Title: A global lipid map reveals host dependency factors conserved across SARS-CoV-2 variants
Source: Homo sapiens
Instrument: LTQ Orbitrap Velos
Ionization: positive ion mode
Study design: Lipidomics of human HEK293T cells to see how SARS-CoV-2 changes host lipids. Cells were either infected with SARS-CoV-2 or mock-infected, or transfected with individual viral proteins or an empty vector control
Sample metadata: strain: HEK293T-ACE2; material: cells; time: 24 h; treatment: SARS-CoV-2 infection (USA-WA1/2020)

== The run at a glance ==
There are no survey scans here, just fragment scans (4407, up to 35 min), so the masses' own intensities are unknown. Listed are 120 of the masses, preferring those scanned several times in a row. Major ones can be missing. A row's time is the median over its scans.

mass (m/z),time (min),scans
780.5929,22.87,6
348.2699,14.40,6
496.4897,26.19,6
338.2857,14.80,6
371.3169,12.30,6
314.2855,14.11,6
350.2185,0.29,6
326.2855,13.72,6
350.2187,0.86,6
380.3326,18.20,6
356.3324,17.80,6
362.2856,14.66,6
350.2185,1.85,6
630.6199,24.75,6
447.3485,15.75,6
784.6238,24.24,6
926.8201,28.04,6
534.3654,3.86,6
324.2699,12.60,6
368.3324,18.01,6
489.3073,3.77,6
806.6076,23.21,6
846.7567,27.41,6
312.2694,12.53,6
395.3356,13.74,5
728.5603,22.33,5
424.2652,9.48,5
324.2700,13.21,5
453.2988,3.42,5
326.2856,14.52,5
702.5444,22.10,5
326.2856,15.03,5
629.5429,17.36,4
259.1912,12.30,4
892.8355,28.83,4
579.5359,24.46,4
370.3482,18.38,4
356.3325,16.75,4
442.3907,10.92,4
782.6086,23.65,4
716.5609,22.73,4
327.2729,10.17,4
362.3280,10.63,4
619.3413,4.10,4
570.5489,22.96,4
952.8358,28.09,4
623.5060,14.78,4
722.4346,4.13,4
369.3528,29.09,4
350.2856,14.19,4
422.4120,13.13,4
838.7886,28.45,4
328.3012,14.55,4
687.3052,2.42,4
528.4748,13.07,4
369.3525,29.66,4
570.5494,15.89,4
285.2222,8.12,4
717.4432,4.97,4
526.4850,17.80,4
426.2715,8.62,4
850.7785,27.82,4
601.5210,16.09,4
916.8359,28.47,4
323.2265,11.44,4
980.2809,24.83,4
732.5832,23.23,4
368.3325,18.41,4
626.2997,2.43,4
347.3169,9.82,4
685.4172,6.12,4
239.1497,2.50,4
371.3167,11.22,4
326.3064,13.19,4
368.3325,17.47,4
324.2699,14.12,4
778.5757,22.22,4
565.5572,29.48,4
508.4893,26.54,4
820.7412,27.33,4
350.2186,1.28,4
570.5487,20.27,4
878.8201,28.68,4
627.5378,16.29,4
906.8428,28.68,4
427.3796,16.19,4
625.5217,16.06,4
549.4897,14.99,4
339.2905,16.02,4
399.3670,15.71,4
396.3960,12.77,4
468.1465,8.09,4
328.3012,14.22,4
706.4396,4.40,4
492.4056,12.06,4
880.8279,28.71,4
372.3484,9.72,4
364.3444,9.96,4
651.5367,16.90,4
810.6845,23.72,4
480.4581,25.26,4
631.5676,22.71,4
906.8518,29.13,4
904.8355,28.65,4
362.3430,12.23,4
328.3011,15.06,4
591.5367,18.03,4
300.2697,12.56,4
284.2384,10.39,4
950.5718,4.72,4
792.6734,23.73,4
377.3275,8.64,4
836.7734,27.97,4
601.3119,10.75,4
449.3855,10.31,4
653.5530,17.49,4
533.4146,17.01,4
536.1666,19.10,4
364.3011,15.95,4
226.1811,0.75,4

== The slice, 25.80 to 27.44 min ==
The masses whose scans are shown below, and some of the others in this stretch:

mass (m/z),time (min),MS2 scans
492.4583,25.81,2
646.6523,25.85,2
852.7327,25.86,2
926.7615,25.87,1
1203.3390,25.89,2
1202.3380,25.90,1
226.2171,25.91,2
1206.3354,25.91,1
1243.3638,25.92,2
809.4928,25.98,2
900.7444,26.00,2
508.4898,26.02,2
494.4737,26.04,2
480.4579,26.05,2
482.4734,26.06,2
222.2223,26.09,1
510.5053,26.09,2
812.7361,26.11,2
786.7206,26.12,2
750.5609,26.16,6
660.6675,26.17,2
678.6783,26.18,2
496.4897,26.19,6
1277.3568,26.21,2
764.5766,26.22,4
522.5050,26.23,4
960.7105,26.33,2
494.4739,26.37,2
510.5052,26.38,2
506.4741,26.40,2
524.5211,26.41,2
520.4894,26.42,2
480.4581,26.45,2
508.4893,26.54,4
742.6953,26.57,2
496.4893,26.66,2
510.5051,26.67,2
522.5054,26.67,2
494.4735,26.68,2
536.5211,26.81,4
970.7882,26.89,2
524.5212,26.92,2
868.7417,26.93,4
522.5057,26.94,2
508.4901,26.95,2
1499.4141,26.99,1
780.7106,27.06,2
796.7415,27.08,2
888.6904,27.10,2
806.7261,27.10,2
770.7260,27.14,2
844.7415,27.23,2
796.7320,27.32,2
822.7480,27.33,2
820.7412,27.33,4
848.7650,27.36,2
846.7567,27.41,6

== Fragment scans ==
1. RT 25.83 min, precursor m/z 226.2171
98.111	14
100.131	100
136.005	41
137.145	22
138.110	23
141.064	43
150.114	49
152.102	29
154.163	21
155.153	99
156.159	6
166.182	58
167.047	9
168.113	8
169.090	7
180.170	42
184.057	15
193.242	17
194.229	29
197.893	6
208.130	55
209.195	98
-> Ion formula probably C14H28NO+. Much of the strong signal is not assigned to this ion.

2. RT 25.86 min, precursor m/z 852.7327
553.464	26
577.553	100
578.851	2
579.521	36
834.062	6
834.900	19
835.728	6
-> Ion formula C51H98NO8+; adduct and structure open. A better scan would help confirm this.

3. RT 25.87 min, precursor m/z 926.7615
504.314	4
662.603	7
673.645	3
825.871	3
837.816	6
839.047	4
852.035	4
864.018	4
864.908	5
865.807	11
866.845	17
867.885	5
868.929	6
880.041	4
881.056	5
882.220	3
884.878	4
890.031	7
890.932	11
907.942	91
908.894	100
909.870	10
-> Ion formula probably C54H105NO8P+. Another ion of the same compound would help confirm this. Much of the strong signal is not assigned to this ion.

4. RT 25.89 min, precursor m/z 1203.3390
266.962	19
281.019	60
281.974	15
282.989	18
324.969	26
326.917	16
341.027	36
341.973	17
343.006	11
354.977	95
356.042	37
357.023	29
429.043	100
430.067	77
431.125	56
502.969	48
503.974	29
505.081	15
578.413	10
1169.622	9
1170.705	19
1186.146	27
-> Likely siloxane background ion. A better scan would help confirm this.

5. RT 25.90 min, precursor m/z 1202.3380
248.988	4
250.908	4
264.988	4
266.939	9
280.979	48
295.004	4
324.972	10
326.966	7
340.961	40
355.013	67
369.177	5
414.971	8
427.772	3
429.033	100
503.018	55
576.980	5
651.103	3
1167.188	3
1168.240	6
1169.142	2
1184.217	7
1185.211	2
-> Likely siloxane background ion. A better scan would help confirm this.

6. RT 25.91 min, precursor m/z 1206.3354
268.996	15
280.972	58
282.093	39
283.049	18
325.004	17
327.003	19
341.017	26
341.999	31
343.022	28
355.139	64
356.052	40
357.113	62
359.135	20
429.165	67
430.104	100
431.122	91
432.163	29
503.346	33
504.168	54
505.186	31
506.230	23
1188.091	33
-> Likely siloxane background ion. A better scan would help confirm this.

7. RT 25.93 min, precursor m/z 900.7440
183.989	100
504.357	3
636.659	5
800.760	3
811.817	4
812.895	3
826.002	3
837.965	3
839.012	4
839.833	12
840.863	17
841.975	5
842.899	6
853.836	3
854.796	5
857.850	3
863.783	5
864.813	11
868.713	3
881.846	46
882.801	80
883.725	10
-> Ion formula probably C52H103NO8P+.

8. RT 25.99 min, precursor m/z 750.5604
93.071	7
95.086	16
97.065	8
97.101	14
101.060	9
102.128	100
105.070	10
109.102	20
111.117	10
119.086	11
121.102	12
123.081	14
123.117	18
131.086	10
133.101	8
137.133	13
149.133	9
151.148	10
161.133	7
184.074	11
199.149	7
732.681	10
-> By mass alone: 123.117 C9H15+, 109.102 C8H13+, 102.128 C6H16N+, 97.101 C7H13+, 95.086 C7H11+.

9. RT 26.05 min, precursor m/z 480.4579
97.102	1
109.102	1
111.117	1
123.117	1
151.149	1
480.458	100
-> Ion C34H58N+; neutral C34H57N, RDBE 7; structure open.

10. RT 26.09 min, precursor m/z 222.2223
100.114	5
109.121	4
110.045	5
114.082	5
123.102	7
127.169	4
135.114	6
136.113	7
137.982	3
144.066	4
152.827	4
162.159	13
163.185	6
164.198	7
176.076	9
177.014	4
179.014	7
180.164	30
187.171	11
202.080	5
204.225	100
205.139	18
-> Ion formula probably C15H28N+. Much of the strong signal is not assigned to this ion.

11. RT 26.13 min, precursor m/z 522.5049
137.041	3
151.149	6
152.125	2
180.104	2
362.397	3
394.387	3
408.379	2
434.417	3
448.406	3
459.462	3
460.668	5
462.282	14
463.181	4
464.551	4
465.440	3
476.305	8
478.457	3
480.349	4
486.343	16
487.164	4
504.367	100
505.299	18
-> Ion formula probably C37H64N+. A better scan would help confirm this.

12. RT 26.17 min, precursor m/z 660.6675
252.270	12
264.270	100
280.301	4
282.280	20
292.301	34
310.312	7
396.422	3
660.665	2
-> Lipid: Cer 44:1;O2 (C44H87NO3, [M+H-H2O]+). Only the total of carbons and double bonds is known.

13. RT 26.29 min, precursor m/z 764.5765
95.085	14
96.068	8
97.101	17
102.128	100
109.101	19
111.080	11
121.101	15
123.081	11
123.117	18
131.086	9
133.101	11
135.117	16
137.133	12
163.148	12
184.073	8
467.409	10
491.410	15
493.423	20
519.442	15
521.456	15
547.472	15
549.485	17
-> By mass alone: 135.117 C10H15+, 123.117 C9H15+, 109.101 C8H13+, 102.128 C6H16N+, 97.101 C7H13+.

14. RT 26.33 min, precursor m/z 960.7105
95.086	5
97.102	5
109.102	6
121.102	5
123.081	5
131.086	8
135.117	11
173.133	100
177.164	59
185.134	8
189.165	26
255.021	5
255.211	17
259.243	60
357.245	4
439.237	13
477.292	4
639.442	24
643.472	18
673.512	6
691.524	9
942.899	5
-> Ion formula probably C63H94NO6+.

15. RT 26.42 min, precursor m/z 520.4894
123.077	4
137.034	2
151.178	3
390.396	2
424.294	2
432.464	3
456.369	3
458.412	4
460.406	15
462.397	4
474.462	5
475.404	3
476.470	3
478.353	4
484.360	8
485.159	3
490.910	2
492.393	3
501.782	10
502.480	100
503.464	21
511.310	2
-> Neutral losses: NH3 to 503.464, H2O to 502.480.

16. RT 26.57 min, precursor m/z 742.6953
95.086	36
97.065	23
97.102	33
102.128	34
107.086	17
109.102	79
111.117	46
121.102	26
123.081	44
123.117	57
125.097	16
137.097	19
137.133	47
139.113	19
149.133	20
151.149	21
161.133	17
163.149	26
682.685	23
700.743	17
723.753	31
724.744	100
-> Ion formula probably C45H92NO6+. A better scan would help confirm this.

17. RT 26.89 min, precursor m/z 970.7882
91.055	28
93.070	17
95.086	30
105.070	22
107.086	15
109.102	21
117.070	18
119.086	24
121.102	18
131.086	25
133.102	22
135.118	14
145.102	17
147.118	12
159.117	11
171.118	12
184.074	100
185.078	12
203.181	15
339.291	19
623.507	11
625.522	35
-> Level 3: TG 60:11 | C63H100O6 | [M+NH4]+. Only the total of carbons and double bonds is known.

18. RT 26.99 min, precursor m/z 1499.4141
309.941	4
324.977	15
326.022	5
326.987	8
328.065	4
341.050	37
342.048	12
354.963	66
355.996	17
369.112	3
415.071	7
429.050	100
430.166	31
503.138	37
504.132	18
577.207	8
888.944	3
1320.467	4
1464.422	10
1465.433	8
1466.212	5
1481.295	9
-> Likely siloxane background ion. A better scan would help confirm this.

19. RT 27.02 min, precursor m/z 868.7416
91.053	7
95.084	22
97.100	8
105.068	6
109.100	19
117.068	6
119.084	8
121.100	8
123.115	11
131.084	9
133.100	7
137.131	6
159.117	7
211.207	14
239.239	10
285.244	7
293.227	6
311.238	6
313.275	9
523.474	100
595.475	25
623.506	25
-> Lipid: TG 52:6 (C55H94O6, [M+NH4]+). Sum composition; the individual chains are not resolved.

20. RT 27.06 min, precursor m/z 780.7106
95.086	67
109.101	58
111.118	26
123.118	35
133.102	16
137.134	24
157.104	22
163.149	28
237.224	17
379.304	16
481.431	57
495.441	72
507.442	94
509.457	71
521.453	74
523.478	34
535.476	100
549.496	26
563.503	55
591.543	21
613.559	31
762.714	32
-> Level 3: TG 45:1 | C48H90O6 | [M+NH4]+.

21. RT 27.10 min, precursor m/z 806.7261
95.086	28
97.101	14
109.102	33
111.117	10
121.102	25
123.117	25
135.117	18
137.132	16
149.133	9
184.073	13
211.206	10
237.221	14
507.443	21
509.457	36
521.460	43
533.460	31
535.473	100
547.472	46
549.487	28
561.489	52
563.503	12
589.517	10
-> Lipid: TG 47:2 (C50H92O6, [M+NH4]+).

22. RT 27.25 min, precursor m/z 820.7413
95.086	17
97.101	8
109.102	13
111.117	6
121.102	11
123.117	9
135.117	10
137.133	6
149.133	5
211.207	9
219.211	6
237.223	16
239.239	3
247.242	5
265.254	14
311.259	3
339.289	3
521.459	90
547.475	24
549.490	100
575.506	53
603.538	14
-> Level 3: TG 48:2 | C51H94O6 | [M+NH4]+. Sum composition; the individual chains are not resolved.

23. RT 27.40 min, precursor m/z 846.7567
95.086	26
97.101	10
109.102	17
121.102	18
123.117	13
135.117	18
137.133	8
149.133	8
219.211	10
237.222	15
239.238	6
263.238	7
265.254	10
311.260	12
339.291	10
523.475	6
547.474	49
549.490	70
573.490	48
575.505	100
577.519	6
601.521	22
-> Level 3: TG 50:3 | C53H96O6 | [M+NH4]+.

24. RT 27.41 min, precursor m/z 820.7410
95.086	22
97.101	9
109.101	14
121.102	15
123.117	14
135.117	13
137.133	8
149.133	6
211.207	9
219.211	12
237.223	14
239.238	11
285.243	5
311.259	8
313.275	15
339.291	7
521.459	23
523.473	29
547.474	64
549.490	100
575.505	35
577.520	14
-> triacylglycerol; TG 48:2; C51H94O6; [M+NH4]+.

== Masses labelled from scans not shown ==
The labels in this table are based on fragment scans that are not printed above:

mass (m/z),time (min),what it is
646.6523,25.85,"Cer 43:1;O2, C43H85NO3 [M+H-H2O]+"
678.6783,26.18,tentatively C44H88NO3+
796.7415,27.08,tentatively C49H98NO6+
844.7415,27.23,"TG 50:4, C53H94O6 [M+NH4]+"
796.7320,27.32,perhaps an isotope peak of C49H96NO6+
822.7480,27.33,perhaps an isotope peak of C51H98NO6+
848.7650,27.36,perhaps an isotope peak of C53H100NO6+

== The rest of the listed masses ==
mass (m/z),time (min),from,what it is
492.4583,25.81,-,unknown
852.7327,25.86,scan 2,probably C51H98NO8+
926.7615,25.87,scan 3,tentatively C54H105NO8P+ (the spectrum may be mixed)
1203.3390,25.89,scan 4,probably a siloxane background ion
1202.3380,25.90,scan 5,probably a siloxane background ion
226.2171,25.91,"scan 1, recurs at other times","tentatively C14H28NO+ (the spectrum may be mixed) (perhaps background, or a peak's tail)"
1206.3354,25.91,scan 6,probably a siloxane background ion
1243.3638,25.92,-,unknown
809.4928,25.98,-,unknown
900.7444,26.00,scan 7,tentatively C52H103NO8P+
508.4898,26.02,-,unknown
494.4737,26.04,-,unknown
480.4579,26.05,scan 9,C34H58N+
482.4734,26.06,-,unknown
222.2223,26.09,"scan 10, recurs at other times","tentatively C15H28N+ (the spectrum may be mixed) (perhaps background, or a peak's tail)"
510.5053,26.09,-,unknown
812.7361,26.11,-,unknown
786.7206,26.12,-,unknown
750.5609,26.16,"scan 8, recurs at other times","unknown (perhaps background, or a peak's tail)"
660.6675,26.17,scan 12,"Cer 44:1;O2, C44H87NO3 [M+H-H2O]+"
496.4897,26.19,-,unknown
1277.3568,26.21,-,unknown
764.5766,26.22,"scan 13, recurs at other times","unknown (perhaps background, or a peak's tail)"
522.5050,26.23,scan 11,tentatively C37H64N+
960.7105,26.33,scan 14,tentatively C63H94NO6+
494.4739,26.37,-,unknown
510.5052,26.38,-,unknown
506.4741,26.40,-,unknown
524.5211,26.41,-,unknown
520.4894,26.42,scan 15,unknown
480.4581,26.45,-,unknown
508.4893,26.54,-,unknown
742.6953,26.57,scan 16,tentatively C45H92NO6+
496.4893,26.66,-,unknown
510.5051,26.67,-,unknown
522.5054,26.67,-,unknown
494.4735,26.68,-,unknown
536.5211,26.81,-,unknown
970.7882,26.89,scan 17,"TG 60:11, C63H100O6 [M+NH4]+"
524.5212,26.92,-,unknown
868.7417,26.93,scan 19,"TG 52:6, C55H94O6 [M+NH4]+"
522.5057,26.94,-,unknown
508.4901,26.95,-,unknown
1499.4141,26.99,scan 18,probably a siloxane background ion
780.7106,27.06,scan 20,"TG 45:1, C48H90O6 [M+NH4]+"
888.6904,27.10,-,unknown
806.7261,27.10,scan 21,"TG 47:2, C50H92O6 [M+NH4]+"
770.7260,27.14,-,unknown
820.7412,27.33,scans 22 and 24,"TG 48:2, C51H94O6 [M+NH4]+"
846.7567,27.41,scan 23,"TG 50:3, C53H96O6 [M+NH4]+"